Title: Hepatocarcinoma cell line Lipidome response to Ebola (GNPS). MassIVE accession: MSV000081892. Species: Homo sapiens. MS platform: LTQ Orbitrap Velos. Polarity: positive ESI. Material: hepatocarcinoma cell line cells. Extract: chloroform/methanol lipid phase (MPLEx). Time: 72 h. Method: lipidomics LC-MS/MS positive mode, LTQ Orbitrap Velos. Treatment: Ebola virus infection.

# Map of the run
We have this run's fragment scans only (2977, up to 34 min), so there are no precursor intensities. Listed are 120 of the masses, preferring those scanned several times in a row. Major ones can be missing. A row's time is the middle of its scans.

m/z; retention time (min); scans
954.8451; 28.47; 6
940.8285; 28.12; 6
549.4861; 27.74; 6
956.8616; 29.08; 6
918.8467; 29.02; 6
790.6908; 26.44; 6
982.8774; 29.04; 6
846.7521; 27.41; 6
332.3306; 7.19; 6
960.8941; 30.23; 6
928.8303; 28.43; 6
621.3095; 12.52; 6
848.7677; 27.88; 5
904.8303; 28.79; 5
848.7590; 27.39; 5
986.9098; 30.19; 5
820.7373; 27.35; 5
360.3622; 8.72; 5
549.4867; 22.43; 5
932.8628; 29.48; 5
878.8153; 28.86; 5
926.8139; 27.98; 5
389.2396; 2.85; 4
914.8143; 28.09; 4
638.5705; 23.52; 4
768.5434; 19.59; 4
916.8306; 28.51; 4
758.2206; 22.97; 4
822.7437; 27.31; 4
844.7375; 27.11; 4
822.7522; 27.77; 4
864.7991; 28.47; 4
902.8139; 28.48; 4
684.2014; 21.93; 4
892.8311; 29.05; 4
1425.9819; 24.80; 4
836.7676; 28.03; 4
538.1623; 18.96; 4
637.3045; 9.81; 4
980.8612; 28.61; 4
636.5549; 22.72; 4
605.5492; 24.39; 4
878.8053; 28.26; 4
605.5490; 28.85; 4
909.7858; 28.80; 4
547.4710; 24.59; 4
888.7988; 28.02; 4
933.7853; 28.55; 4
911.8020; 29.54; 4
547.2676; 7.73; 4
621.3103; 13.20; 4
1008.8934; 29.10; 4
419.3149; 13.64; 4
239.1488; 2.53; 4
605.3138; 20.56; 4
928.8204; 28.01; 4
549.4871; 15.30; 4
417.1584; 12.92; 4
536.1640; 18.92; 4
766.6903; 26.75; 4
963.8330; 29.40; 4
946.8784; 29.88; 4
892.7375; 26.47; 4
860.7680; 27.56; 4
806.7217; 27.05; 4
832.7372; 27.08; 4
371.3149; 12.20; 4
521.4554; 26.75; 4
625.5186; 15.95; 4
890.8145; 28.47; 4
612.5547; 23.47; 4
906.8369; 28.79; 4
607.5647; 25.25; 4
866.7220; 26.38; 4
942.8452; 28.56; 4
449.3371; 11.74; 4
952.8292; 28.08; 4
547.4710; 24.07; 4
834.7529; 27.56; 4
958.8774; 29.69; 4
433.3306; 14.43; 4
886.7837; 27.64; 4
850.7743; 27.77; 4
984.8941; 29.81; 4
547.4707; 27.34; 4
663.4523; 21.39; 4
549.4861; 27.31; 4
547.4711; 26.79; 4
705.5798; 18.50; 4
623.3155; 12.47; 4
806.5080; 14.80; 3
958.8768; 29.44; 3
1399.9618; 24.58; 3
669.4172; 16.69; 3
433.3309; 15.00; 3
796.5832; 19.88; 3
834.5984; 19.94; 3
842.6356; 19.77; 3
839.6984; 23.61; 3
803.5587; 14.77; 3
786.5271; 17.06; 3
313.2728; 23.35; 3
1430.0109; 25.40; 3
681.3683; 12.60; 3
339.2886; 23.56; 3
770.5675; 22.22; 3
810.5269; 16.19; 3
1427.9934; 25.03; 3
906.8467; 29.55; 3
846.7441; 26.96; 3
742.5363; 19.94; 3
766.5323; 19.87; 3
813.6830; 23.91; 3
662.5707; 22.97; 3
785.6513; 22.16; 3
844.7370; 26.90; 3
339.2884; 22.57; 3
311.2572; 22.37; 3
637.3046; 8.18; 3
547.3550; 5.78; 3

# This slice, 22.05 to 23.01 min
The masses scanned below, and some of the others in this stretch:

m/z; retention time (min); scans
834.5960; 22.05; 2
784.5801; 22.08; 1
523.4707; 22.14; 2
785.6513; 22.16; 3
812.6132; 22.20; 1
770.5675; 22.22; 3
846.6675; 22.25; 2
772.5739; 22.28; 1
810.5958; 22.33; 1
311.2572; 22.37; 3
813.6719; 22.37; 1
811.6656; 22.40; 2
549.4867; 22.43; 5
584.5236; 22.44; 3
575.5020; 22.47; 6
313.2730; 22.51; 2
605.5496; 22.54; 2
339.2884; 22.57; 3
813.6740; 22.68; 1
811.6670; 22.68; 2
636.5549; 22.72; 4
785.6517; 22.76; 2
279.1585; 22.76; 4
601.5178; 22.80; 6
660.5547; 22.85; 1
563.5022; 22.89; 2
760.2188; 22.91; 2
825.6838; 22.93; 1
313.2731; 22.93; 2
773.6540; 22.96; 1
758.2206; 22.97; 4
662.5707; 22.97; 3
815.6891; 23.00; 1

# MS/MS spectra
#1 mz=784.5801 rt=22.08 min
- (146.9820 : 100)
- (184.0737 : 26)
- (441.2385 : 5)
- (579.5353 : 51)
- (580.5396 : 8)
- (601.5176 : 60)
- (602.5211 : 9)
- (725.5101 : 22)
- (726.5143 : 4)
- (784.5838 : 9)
Best ion formula, uncertain: C42H84NNaO8P+. Confidence 0.63. Likely class: Glycerophospholipids.
Assigned peaks:
- m/z 146.9820 C2H5NaO4P+
- m/z 441.2385 C21H39NaO6P+
- m/z 579.5353 C37H71O4+
- m/z 725.5101 C39H75NaO8P+ (C3H9N lost)
- m/z 784.5838 C42H84NNaO8P+ (precursor)

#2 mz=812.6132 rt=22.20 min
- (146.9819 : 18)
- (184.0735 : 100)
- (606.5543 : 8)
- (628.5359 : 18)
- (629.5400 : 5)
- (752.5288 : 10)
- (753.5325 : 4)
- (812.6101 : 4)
Ion C46H87NO8P+, likely [M+H]+ of C46H86NO8P; structure open. Confidence 0.99.
Assigned peaks:
- m/z 184.0735 C5H15NO4P+
- m/z 812.6101 C46H87NO8P+ (precursor)

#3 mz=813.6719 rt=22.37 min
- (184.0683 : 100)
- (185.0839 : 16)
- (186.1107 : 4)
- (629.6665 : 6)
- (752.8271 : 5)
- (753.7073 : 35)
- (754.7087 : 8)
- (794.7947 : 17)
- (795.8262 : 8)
Best ion formula, uncertain: C47H92N2O6P+. What was isolated is the M+2 isotope of that ion.

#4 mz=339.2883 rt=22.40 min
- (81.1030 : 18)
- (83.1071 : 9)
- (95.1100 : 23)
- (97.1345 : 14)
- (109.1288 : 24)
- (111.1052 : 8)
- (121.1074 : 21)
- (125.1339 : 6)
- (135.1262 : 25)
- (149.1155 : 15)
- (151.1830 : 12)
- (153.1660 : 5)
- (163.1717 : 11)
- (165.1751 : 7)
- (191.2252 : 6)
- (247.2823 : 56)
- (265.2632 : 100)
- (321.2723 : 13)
Best ion formula, uncertain: C21H39O3+. This scan alone may not settle the call. Some main peaks are unassigned, so the spectrum may be mixed.

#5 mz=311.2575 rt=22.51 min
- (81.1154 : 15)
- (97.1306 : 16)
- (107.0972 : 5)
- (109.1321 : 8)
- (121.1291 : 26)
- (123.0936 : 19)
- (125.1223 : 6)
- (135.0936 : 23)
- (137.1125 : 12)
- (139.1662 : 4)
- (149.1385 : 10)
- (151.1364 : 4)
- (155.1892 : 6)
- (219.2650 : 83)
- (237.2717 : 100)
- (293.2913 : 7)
Composition C19H35O3+; not identified further. This scan alone may not settle the call. Some main peaks are unassigned, so the spectrum may be mixed.

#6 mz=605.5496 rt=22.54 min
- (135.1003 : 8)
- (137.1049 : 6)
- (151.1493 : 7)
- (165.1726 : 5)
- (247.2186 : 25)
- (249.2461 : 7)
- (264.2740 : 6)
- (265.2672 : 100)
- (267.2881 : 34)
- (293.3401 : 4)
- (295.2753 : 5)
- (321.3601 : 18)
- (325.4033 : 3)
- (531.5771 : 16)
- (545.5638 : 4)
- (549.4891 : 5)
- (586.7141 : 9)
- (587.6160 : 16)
Composition C39H73O4+; not identified further. This scan alone may not settle the call. Some main peaks are unassigned, so the spectrum may be mixed.

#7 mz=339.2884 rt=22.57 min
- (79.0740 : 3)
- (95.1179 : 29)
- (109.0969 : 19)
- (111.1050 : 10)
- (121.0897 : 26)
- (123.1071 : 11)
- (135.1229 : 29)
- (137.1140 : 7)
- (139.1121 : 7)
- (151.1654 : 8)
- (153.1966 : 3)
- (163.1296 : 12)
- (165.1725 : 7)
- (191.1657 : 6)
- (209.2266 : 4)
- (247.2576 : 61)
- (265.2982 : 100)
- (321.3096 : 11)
Composition C21H39O3+; not identified further. This scan alone may not settle the call. Some main peaks are unassigned, so the spectrum may be mixed.

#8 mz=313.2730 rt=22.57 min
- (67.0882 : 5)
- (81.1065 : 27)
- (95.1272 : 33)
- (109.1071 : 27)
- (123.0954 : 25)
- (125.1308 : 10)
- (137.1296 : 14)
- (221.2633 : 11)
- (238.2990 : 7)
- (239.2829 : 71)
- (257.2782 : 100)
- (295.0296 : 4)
Best ion formula, uncertain: C19H37O3+. This scan alone may not settle the call. Some main peaks are unassigned, so the spectrum may be mixed.

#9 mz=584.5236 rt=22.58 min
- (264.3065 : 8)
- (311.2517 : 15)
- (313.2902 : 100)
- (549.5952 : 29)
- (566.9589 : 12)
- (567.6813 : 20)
Best ion formula, uncertain: C35H70NO5+.
Assigned peaks:
- m/z 313.2902 C23H37+

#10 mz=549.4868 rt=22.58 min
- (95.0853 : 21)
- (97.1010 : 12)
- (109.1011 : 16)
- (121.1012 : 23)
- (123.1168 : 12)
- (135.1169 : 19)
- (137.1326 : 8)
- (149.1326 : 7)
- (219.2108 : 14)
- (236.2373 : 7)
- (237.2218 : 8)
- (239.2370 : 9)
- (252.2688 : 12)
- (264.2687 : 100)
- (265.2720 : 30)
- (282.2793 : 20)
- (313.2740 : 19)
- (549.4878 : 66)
Composition C35H65O4+; not identified further.

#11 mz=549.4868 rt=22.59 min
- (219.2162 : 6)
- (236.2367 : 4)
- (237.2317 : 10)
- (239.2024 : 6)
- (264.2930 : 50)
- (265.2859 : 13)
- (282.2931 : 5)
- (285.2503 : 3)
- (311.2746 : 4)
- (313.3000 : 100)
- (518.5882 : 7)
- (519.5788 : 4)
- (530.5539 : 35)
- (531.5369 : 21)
Composition C35H65O4+; not identified further. This scan alone may not settle the call. Some main peaks are unassigned, so the spectrum may be mixed.

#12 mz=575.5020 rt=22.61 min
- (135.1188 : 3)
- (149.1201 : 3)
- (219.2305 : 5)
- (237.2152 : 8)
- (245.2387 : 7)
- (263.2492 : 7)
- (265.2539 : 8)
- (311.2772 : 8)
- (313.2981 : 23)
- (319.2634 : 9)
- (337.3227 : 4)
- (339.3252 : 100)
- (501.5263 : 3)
Best ion formula, uncertain: C37H67O4+. Confidence 0.62.
Assigned peaks:
- m/z 319.2634 C21H35O2+
- m/z 339.3252 C22H43O2+

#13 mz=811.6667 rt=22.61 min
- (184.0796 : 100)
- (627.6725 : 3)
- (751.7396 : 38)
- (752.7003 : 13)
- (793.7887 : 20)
Best ion formula, uncertain: C47H92N2O6P+. This scan alone may not settle the call. Some main peaks are unassigned, so the spectrum may be mixed.

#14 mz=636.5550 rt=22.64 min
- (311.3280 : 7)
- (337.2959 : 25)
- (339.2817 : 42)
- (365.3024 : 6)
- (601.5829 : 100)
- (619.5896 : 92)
Reads as inorganic or metal-containing ion. Confidence 0.80.

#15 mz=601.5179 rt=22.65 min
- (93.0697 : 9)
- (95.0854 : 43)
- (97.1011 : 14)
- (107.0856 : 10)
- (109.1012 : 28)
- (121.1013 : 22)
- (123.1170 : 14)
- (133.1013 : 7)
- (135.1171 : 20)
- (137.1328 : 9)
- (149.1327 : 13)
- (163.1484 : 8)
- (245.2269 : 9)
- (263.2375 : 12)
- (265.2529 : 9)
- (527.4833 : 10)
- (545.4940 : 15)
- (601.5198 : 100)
Best ion formula, uncertain: C39H69O4+. Confidence 0.85.
Assigned peaks:
- m/z 93.0697 C7H9+
- m/z 95.0854 C7H11+
- m/z 97.1011 C7H13+
- m/z 107.0856 C8H11+
- m/z 109.1012 C8H13+
- m/z 121.1013 C9H13+
- m/z 123.1170 C9H15+
- m/z 133.1013 C10H13+
- m/z 135.1171 C10H15+
- m/z 137.1328 C10H17+
- m/z 149.1327 C11H17+
- m/z 163.1484 C12H19+
- m/z 245.2269 C18H29+
- m/z 263.2375 C18H31O+
- m/z 265.2529 C18H33O+
- m/z 527.4833 C36H63O2+ (C3H6O2 lost)
- m/z 545.4940 C36H65O3+ (C3H4O lost)
- m/z 601.5198 C39H69O4+ (precursor)

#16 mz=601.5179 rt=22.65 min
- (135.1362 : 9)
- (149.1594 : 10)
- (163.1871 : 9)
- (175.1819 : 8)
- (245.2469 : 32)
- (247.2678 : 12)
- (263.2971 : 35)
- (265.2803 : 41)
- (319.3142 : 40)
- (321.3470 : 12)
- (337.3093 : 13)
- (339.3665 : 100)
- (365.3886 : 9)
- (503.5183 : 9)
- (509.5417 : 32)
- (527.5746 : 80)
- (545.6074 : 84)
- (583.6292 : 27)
Best ion formula, uncertain: C39H69O4+. This scan alone may not settle the call. Some main peaks are unassigned, so the spectrum may be mixed.

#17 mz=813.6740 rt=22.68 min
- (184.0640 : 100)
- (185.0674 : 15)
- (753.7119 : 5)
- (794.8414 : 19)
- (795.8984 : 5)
A weak lead: SM 42:3;O2, C47H91N2O6P, [M+H]+. What was isolated is the M+2 isotope of that ion. Confidence 0.53.

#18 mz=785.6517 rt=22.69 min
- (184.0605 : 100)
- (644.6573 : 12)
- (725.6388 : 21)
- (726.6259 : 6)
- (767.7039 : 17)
Best ion formula, uncertain: C45H90N2O6P+.

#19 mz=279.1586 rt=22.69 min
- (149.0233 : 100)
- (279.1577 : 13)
Ion C16H23O4+, likely [M+H]+ of C16H22O4; structure open. Confidence 0.83.
Assigned peaks:
- m/z 149.0233 C8H5O3+
- m/z 279.1577 C16H23O4+ (precursor)
Ranked candidates for C16H22O4 [M+H]+:
- Dibutyl phthalate, CCCCOC(=O)c1ccccc1C(=O)OCCCC (32%)
- Diisobutyl phthalate, CC(C)COC(=O)c1ccccc1C(=O)OCC(C)C (8%)
- Octyl hydrogen phthalate, CCCCCCCCOC(=O)c1ccccc1C(=O)O (7%)
- none of these (53%)

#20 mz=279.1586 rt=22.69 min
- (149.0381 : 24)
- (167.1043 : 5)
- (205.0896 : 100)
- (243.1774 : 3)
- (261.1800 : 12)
Best ion formula, uncertain: C16H23O4+. Some main peaks are unassigned, so the spectrum may be mixed.

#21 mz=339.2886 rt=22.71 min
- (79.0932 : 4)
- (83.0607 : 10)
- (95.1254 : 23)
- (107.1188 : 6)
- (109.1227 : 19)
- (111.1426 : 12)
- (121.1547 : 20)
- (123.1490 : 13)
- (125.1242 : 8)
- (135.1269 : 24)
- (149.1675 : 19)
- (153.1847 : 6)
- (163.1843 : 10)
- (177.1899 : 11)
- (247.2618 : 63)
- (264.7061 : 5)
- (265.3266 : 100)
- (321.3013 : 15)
Best ion formula, uncertain: C21H39O3+. This scan alone may not settle the call. Some main peaks are unassigned, so the spectrum may be mixed.

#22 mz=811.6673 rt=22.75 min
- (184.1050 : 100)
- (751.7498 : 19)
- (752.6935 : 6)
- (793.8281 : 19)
Best ion formula, uncertain: C47H92N2O6P+. This scan alone may not settle the call. Some main peaks are unassigned, so the spectrum may be mixed.

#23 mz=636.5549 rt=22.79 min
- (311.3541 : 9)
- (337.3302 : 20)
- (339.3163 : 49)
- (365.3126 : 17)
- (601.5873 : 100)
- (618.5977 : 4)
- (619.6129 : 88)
Reads as inorganic or metal-containing ion. Confidence 0.80.

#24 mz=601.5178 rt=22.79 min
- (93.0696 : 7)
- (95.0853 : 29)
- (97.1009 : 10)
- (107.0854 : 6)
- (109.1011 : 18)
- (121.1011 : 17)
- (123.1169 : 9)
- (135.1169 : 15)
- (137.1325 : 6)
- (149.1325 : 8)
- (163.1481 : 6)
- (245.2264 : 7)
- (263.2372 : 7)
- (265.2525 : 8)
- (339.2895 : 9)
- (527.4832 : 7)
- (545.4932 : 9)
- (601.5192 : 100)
Ion C39H69O4+, likely [M+H-H2O]+ of C39H70O5; structure open. Confidence 0.85.
Assigned peaks:
- m/z 93.0696 C7H9+
- m/z 95.0853 C7H11+
- m/z 97.1009 C7H13+
- m/z 107.0854 C8H11+
- m/z 109.1011 C8H13+
- m/z 121.1011 C9H13+
- m/z 123.1169 C9H15+
- m/z 135.1169 C10H15+
- m/z 137.1325 C10H17+
- m/z 149.1325 C11H17+
- m/z 163.1481 C12H19+
- m/z 245.2264 C18H29+
- m/z 263.2372 C18H31O+
- m/z 265.2525 C18H33O+
- m/z 339.2895 C21H39O3+
- m/z 527.4832 C36H63O2+ (C3H6O2 lost)
- m/z 545.4932 C36H65O3+ (C3H4O lost)
- m/z 601.5192 C39H69O4+ (precursor)

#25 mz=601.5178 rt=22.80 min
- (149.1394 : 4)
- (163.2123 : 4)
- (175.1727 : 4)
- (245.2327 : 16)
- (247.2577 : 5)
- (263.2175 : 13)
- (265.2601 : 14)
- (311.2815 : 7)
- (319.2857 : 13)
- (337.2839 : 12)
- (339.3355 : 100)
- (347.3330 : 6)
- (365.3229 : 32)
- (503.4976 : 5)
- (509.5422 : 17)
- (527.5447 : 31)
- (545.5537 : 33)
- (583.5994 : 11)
Best ion formula, uncertain: C39H69O4+. Some main peaks are unassigned, so the spectrum may be mixed.

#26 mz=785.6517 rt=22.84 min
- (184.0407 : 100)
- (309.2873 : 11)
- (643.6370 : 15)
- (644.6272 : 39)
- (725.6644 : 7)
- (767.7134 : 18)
Best ion formula, uncertain: C45H90N2O6P+.

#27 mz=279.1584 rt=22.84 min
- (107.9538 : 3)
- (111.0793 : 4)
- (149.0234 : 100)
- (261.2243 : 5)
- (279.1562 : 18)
Tentatively Dibutyl phthalate, CCCCOC(=O)c1ccccc1C(=O)OCCCC or a related isomer (C16H22O4, [M+H]+). Confidence 0.51.
Assigned peaks:
- m/z 149.0234 C8H5O3+
- m/z 279.1562 C16H23O4+ (precursor)

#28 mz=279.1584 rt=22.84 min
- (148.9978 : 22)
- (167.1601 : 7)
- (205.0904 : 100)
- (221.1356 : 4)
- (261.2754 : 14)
Best ion formula, uncertain: C16H23O4+. Some main peaks are unassigned, so the spectrum may be mixed.

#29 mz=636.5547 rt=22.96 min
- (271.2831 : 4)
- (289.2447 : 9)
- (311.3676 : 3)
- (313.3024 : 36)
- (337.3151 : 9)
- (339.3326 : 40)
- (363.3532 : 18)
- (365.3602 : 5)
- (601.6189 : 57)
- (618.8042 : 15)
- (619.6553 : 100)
Best ion formula, uncertain: C39H74NO5+. This scan alone may not settle the call. Some main peaks are unassigned, so the spectrum may be mixed.

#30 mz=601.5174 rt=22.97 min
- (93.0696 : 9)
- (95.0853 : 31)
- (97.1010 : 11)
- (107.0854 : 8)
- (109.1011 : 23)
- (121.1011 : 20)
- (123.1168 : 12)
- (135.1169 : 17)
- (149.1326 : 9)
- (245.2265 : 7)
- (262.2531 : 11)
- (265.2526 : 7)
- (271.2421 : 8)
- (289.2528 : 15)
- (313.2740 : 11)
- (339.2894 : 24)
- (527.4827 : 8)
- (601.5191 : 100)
Ion C39H69O4+, likely [M+H-H2O]+ of C39H70O5; structure open. Confidence 0.87. Likely class: Glycerolipids.
Assigned peaks:
- m/z 93.0696 C7H9+
- m/z 95.0853 C7H11+
- m/z 97.1010 C7H13+
- m/z 107.0854 C8H11+
- m/z 109.1011 C8H13+
- m/z 121.1011 C9H13+
- m/z 123.1168 C9H15+
- m/z 135.1169 C10H15+
- m/z 149.1326 C11H17+
- m/z 245.2265 C18H29+
- m/z 265.2526 C18H33O+
- m/z 271.2421 C20H31+
- m/z 289.2528 C20H33O+
- m/z 313.2740 C19H37O3+
- m/z 339.2894 C21H39O3+
- m/z 527.4827 C36H63O2+ (C3H6O2 lost)
- m/z 601.5191 C39H69O4+ (precursor)

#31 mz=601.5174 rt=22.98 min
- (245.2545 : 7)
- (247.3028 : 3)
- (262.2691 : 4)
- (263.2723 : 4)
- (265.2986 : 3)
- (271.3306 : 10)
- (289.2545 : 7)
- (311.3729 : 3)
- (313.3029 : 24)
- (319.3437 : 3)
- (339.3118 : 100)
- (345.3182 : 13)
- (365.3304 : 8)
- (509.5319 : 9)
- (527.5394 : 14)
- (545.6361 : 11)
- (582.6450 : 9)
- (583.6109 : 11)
Best ion formula, uncertain: C39H69O4+. Some main peaks are unassigned, so the spectrum may be mixed.

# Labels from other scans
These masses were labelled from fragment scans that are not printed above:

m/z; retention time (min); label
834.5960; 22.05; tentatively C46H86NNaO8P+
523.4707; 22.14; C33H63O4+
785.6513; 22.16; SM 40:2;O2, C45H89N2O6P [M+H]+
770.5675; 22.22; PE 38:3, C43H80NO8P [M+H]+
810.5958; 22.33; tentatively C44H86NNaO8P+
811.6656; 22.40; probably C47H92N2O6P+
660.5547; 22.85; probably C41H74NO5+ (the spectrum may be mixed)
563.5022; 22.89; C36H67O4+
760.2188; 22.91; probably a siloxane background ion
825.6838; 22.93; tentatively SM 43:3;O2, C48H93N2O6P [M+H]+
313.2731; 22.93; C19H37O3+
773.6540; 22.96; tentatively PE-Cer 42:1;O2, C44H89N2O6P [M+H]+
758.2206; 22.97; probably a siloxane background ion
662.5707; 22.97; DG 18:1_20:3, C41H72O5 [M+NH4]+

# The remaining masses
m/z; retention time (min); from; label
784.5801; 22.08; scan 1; tentatively C42H84NNaO8P+
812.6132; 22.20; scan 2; probably C46H86NO8P [M+H]+
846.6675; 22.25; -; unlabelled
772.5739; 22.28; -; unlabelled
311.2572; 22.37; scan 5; probably C19H35O3+ (the spectrum may be mixed)
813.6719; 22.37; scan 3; perhaps an isotope peak of C47H92N2O6P+
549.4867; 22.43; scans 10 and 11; probably C35H65O4+
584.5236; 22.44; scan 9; tentatively C35H70NO5+
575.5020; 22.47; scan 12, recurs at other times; tentatively C37H67O4+ (perhaps background, or a peak's tail)
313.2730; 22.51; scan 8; tentatively C19H37O3+ (the spectrum may be mixed)
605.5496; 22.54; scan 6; probably C39H73O4+ (the spectrum may be mixed)
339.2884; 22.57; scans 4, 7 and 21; tentatively C21H39O3+ (the spectrum may be mixed)
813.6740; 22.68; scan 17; perhaps an isotope peak of C47H92N2O6P+
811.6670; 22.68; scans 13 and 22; tentatively C47H92N2O6P+ (the spectrum may be mixed)
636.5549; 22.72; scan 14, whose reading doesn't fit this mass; unlabelled
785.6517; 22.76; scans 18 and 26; tentatively C45H90N2O6P+
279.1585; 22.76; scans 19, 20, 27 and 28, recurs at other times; tentatively Dibutyl phthalate or an isomer, C16H22O4 [M+H]+, usually a lab contaminant (perhaps background, or a peak's tail)
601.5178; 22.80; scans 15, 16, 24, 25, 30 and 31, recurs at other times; probably C39H70O5 [M+H-H2O]+ (perhaps background, or a peak's tail)
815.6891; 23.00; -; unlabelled